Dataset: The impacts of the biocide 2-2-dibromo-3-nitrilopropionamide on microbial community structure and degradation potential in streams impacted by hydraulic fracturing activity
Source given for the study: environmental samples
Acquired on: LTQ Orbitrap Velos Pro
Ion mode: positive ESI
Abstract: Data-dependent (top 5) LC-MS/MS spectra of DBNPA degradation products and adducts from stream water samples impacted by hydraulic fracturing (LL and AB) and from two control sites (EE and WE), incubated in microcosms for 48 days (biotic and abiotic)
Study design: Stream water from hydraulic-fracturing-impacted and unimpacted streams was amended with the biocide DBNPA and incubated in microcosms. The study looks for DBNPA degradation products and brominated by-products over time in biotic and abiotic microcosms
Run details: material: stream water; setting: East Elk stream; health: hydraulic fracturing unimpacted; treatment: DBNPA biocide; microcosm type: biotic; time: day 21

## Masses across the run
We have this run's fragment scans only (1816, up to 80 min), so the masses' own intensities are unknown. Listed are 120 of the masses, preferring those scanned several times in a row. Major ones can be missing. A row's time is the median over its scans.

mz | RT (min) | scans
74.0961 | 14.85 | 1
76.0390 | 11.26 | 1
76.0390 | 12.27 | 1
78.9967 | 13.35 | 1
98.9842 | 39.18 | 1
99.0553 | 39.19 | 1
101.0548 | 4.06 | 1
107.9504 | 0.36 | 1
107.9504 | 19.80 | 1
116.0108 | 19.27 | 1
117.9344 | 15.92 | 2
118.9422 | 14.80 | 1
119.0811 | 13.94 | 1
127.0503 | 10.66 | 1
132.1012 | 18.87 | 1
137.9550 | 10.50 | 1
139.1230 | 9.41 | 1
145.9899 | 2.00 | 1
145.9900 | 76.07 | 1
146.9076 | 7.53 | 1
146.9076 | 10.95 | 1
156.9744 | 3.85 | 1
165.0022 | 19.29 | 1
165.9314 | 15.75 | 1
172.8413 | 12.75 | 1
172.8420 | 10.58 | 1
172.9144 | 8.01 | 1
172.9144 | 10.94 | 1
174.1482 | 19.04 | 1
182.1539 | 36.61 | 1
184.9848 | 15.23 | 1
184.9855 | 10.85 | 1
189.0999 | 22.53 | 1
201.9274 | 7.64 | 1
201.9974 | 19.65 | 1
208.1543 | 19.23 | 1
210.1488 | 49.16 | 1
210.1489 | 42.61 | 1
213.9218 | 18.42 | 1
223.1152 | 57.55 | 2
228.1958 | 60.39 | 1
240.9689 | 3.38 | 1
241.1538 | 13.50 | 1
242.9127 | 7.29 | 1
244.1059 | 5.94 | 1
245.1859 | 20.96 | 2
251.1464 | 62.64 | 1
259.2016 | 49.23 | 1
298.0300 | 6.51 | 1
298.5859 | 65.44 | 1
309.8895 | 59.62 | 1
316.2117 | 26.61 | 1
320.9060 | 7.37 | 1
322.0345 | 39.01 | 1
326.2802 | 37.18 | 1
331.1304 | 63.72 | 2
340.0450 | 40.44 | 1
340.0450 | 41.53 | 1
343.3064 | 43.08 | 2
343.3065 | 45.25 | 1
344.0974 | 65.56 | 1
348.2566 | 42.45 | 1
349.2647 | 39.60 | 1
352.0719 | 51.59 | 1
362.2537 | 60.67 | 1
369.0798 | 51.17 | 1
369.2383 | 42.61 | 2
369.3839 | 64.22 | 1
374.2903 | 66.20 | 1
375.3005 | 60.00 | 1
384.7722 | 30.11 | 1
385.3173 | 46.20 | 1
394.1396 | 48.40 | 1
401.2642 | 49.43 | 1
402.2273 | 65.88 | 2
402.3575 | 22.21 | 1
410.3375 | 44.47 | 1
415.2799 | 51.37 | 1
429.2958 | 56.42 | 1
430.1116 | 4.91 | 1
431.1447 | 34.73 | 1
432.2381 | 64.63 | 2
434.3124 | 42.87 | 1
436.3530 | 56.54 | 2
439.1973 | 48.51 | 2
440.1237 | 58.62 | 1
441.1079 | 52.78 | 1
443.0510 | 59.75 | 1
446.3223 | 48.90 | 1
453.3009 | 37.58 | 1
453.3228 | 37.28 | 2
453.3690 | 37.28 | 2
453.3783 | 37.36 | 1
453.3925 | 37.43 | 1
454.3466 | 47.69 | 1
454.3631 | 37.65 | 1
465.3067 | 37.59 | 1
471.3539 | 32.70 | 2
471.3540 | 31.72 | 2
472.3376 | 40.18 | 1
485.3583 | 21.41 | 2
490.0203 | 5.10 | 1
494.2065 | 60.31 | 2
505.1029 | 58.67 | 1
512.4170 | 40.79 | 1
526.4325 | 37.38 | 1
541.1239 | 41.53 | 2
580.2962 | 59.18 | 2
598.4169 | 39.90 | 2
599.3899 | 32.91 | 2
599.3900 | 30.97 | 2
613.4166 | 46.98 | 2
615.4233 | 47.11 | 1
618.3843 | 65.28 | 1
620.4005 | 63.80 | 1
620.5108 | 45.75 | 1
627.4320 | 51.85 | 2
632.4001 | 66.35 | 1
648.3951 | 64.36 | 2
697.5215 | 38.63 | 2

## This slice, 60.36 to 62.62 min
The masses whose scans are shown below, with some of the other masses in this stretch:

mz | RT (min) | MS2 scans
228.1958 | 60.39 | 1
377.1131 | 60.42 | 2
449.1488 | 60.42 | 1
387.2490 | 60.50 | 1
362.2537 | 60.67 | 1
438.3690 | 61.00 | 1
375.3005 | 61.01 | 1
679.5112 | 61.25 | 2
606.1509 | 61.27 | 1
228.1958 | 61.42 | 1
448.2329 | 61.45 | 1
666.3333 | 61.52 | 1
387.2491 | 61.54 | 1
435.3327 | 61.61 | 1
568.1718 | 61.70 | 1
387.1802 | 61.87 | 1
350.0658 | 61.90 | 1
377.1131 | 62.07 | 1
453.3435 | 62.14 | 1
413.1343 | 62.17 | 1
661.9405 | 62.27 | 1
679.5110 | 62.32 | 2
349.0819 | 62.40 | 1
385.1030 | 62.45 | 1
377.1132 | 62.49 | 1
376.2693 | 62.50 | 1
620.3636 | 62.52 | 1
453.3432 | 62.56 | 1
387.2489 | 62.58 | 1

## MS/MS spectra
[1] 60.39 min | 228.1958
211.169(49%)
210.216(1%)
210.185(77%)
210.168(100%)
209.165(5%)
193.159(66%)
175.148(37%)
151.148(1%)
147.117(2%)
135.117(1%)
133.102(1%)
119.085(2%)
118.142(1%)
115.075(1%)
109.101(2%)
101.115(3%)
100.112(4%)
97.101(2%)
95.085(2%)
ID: The ion is C13H26NO2+.
Chance of each structure for C13H25NO2 [M+H]+: 13-aminotridec-8-enoic acid, NCCCCC=CCCCCCCC(=O)O 0.20; something else 0.80
Peaks: 175.148 C13H19+ loss of 2 H2O + NH3; 193.159 C13H21O+ loss of H2O + NH3; 210.185 C13H24NO+ loss of H2O

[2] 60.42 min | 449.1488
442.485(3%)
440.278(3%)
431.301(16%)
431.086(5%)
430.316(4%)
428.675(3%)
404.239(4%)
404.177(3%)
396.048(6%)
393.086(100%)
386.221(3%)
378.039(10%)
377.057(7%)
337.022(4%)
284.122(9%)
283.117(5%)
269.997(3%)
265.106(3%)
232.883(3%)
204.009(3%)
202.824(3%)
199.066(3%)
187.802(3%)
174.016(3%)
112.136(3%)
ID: Precursor loses C4H8 to 393.086. Candidate ion formulas, none certain: C20H25N4O6S+, score 0.09.

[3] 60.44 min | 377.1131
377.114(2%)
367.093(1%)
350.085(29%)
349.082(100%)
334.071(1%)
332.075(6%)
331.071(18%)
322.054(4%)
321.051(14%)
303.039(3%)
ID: Precursor loses C2H4 to 349.082, C2H6O to 331.071, C4H8 to 321.051. Candidate ion formulas, none certain: C21H17N2O5+, score 0.36.

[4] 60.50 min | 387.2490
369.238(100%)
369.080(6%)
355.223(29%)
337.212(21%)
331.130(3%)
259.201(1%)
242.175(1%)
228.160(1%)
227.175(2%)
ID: Ion C19H35N2O6+, likely [M+H]+ of C19H34N2O6; structure open.
Chance of each structure for C19H34N2O6 [M+H]+: COC(=O)CCCCC(=O)NCCCCCCNC(=O)CCCCC(=O)O (in silico) 0.14; something else 0.86
Peaks: 337.212 C18H29N2O4+; 355.223 C18H31N2O5+ loss of CH4O; 369.238 C19H33N2O5+ loss of H2O

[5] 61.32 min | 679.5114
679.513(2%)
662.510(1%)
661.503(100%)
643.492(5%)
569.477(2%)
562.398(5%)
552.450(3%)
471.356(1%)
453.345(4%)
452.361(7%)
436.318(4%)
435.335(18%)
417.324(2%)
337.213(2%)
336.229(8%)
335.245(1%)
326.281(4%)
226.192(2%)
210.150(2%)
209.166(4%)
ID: Tentatively O=C1CCCCC(=O)NCCCCCCNC(=O)CCCCC(=O)NCCCCCCNC(=O)CCCCC(=O)NCCCCCCN1 or a related isomer (C36H66N6O6, [M+H]+).
Chance of each structure for C36H66N6O6 [M+H]+: O=C1CCCCC(=O)NCCCCCCNC(=O)CCCCC(=O)NCCCCCCNC(=O)CCCCC(=O)NCCCCCCN1 0.38; something else 0.62
Peaks: 336.229 C18H30N3O3+; 435.335 C24H43N4O3+; 452.361 C24H46N5O3+; 562.398 C30H52N5O5+; 643.492 C36H63N6O4+ loss of 2 H2O; 661.503 C36H65N6O5+ loss of H2O; 679.513 C36H67N6O6+ precursor

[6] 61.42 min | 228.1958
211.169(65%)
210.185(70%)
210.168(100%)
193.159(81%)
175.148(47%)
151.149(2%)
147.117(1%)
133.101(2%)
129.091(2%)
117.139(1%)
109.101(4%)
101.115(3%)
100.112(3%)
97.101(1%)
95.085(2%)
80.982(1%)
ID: The ion is C13H26NO2+.
Chance of each structure for C13H25NO2 [M+H]+: 13-aminotridec-8-enoic acid, NCCCCC=CCCCCCCC(=O)O 0.20; something else 0.80
Peaks: 109.101 C8H13+; 175.148 C13H19+ loss of 2 H2O + NH3; 193.159 C13H21O+ loss of H2O + NH3; 210.185 C13H24NO+ loss of H2O; 211.169 C13H23O2+ loss of NH3

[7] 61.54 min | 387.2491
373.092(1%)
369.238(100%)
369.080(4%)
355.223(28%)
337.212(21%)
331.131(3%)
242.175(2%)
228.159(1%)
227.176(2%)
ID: Ion C19H35N2O6+, likely [M+H]+ of C19H34N2O6; structure open.
Chance of each structure for C19H34N2O6 [M+H]+: COC(=O)CCCCC(=O)NCCCCCCNC(=O)CCCCC(=O)O (in silico) 0.14; something else 0.86
Peaks: 337.212 C18H29N2O4+; 355.223 C18H31N2O5+ loss of CH4O; 369.238 C19H33N2O5+ loss of H2O

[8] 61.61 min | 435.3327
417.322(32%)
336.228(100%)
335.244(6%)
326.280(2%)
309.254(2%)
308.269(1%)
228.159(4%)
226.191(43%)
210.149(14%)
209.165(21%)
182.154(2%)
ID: Ion formula probably C24H43N4O3+. Another ion of the same compound would help confirm this.
Peaks: 209.165 C12H21N2O+; 210.149 C12H20NO2+; 226.191 C12H24N3O+; 335.244 C18H31N4O2+; 336.228 C18H30N3O3+ loss of C6H13N; 417.322 C24H41N4O2+ loss of H2O

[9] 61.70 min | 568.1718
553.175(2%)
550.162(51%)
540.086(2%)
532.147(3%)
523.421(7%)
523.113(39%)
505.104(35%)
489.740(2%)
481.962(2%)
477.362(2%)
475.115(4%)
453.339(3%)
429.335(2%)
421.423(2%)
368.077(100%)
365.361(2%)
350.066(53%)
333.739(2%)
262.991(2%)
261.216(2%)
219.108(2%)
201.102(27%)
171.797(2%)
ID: Precursor loses H2O to 550.162, C2H7N to 523.113. Candidate ion formulas, none certain: C31H26N3O8+, score 0.25.

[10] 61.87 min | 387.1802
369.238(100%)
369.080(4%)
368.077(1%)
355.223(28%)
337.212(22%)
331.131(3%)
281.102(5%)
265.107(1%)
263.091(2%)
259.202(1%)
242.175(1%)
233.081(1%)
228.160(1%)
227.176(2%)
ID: Ion formula probably C22H27O6+. The call may need more than this one scan. Some main peaks are unassigned, so the spectrum may be mixed.

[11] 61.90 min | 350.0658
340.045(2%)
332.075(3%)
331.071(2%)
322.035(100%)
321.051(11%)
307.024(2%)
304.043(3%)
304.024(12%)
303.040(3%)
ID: Precursor loses C2H4 to 322.035, C2H6O to 304.024.

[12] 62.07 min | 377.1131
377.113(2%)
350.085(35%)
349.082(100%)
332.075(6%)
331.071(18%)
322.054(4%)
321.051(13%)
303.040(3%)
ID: Precursor loses C2H4 to 349.082, C2H6O to 331.071, C4H8 to 321.051.

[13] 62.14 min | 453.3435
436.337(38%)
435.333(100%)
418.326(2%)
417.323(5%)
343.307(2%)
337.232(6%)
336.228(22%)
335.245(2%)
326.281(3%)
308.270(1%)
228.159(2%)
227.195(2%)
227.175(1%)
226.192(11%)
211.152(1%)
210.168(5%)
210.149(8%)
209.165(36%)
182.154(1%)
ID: The ion is C24H45N4O4+. Likely class: Lactams.
Peaks: 209.165 C12H21N2O+; 210.149 C12H20NO2+; 226.192 C12H24N3O+; 336.228 C18H30N3O3+; 417.323 C24H41N4O2+ loss of 2 H2O; 435.333 C24H43N4O3+ loss of H2O

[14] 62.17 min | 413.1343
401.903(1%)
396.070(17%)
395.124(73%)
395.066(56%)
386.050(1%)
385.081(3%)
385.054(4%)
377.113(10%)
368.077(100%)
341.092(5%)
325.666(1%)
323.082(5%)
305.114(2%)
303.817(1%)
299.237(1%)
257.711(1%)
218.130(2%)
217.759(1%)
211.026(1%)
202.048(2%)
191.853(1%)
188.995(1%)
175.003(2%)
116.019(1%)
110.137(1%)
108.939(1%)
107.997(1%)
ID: Precursor loses H2O to 395.124, C2H7N to 368.077.

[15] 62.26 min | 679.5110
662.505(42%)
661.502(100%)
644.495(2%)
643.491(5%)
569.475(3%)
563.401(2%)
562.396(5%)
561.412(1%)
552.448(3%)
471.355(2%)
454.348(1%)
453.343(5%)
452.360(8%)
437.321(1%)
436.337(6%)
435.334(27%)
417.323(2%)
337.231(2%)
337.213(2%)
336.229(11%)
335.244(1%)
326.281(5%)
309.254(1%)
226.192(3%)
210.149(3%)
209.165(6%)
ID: Ion C36H67N6O6+, likely [M+H]+ of C36H66N6O6; structure open.
Chance of each structure for C36H66N6O6 [M+H]+: O=C1CCCCC(=O)NCCCCCCNC(=O)CCCCC(=O)NCCCCCCNC(=O)CCCCC(=O)NCCCCCCN1 0.16; something else 0.84
Peaks: 209.165 C12H21N2O+; 326.281 C18H36N3O2+; 336.229 C18H30N3O3+; 435.334 C24H43N4O3+; 452.360 C24H46N5O3+; 453.343 C24H45N4O4+; 562.396 C30H52N5O5+; 643.491 C36H63N6O4+ loss of 2 H2O; 661.502 C36H65N6O5+ loss of H2O

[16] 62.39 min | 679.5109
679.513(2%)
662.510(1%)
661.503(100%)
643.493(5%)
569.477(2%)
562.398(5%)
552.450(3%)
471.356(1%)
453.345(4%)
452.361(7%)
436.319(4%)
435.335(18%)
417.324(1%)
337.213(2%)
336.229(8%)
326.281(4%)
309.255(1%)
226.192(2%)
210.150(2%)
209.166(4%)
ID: Tentatively O=C1CCCCC(=O)NCCCCCCNC(=O)CCCCC(=O)NCCCCCCNC(=O)CCCCC(=O)NCCCCCCN1 or a related isomer (C36H66N6O6, [M+H]+).
Chance of each structure for C36H66N6O6 [M+H]+: O=C1CCCCC(=O)NCCCCCCNC(=O)CCCCC(=O)NCCCCCCNC(=O)CCCCC(=O)NCCCCCCN1 0.38; something else 0.62
Peaks: 336.229 C18H30N3O3+; 435.335 C24H43N4O3+; 452.361 C24H46N5O3+; 562.398 C30H52N5O5+; 643.493 C36H63N6O4+ loss of 2 H2O; 661.503 C36H65N6O5+ loss of H2O; 679.513 C36H67N6O6+ precursor

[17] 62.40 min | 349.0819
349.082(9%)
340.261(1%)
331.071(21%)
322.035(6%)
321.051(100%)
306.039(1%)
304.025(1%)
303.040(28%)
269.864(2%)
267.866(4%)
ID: Precursor loses H2O to 331.071, C2H4 to 321.051, C2H6O to 303.040. Candidate ion formulas, none certain: C19H13N2O5+, score 0.75. The first would be C19H12N2O5 as [M+H]+. If C19H13N2O5+: assigned product ions: 331.071 C19H11N2O4+, 321.051 C17H9N2O5+.

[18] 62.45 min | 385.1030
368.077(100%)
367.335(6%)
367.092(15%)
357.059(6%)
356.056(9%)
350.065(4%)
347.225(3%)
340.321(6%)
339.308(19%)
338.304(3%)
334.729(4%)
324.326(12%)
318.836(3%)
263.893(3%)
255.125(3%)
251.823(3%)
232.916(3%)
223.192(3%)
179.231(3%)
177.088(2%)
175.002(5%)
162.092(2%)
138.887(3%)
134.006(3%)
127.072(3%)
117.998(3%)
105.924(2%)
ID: Precursor loses NH3 to 368.077, H2O to 367.092. Candidate ion formulas, none certain: C19H17N2O7+, score 0.78. If C19H17N2O7+: fragment formulas: 368.077 C19H14NO7+, 367.092 C19H15N2O6+.

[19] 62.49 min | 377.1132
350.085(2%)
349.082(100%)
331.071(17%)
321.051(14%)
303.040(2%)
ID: Precursor loses C2H4 to 349.082, C2H6O to 331.071, C4H8 to 321.051. Candidate ion formulas, none certain: C21H17N2O5+, score 0.42; C19H22O6P+, score 0.13.

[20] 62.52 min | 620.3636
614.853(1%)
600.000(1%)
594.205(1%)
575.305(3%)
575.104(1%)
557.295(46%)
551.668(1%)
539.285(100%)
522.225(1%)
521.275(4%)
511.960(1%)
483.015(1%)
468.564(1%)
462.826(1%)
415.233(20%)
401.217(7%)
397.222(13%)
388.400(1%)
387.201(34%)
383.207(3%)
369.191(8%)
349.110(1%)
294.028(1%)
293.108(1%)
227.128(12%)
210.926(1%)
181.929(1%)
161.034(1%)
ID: Candidate ion formulas, none certain: C30H54NO12+, score 0.27.

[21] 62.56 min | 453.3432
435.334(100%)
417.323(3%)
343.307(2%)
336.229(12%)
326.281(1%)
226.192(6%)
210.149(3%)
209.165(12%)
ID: Tentatively O=C1CCCCC(=O)NCCCCCCNC(=O)CCCCC(=O)NCCCCCCN1 or a related isomer (C24H44N4O4, [M+H]+). Likely class: Lactams.
Chance of each structure for C24H44N4O4 [M+H]+: O=C1CCCCC(=O)NCCCCCCNC(=O)CCCCC(=O)NCCCCCCN1 0.38; O=C1CCCCCNC(=O)CCCCCNC(=O)CCCCCNC(=O)CCCCCN1 0.08; something else 0.54
Peaks: 209.165 C12H21N2O+; 226.192 C12H24N3O+; 336.229 C18H30N3O3+; 435.334 C24H43N4O3+ loss of H2O

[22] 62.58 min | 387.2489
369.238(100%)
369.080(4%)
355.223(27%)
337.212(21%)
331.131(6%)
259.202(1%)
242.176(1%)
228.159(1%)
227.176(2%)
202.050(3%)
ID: Ion C19H35N2O6+, likely [M+H]+ of C19H34N2O6; structure open.
Chance of each structure for C19H34N2O6 [M+H]+: COC(=O)CCCCC(=O)NCCCCCCNC(=O)CCCCC(=O)O (in silico) 0.14; something else 0.86
Peaks: 337.212 C18H29N2O4+; 355.223 C18H31N2O5+ loss of CH4O; 369.238 C19H33N2O5+ loss of H2O

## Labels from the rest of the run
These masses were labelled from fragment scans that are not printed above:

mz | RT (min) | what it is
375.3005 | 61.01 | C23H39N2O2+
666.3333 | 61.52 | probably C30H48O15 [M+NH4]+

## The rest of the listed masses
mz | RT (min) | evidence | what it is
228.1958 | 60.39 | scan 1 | C13H26NO2+
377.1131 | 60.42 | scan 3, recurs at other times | not assigned (perhaps background, or a peak's tail)
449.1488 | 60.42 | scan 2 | not assigned
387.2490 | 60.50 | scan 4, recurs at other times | probably C19H34N2O6 [M+H]+ (perhaps background, or a peak's tail)
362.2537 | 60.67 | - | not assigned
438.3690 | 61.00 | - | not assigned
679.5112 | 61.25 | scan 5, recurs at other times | tentatively O=C1CCCCC(=O)NCCCCCCNC(=O)CCCCC(=O)NCCCCCCNC(=O)CCCCC(=O)NCCCCCCN1 or an isomer, C36H66N6O6 [M+H]+, usually a lab contaminant (perhaps background, or a peak's tail)
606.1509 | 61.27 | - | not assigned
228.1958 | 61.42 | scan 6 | C13H26NO2+
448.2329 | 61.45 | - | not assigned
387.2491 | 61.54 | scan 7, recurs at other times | probably C19H34N2O6 [M+H]+ (perhaps background, or a peak's tail)
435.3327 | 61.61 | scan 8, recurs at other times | tentatively C24H43N4O3+ (perhaps background, or a peak's tail)
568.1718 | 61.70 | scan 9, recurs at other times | not assigned (perhaps background, or a peak's tail)
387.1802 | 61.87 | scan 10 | tentatively C22H27O6+ (the spectrum may be mixed)
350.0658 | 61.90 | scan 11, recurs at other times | not assigned (perhaps background, or a peak's tail)
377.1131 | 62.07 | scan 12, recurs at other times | not assigned (perhaps background, or a peak's tail)
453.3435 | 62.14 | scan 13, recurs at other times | C24H45N4O4+ (perhaps background, or a peak's tail)
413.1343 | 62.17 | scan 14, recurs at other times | not assigned (perhaps background, or a peak's tail)
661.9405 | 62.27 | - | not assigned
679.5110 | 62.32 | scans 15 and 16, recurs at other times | tentatively O=C1CCCCC(=O)NCCCCCCNC(=O)CCCCC(=O)NCCCCCCNC(=O)CCCCC(=O)NCCCCCCN1 or an isomer, C36H66N6O6 [M+H]+, usually a lab contaminant (perhaps background, or a peak's tail)
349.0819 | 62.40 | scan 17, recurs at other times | not assigned (perhaps background, or a peak's tail)
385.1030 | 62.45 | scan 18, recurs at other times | not assigned (perhaps background, or a peak's tail)
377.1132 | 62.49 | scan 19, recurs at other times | not assigned (perhaps background, or a peak's tail)
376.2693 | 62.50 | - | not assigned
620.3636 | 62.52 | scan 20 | not assigned
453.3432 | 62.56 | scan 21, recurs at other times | tentatively O=C1CCCCC(=O)NCCCCCCNC(=O)CCCCC(=O)NCCCCCCN1 or an isomer, C24H44N4O4 [M+H]+, usually a lab contaminant (perhaps background, or a peak's tail)
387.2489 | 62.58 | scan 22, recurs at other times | probably C19H34N2O6 [M+H]+ (perhaps background, or a peak's tail)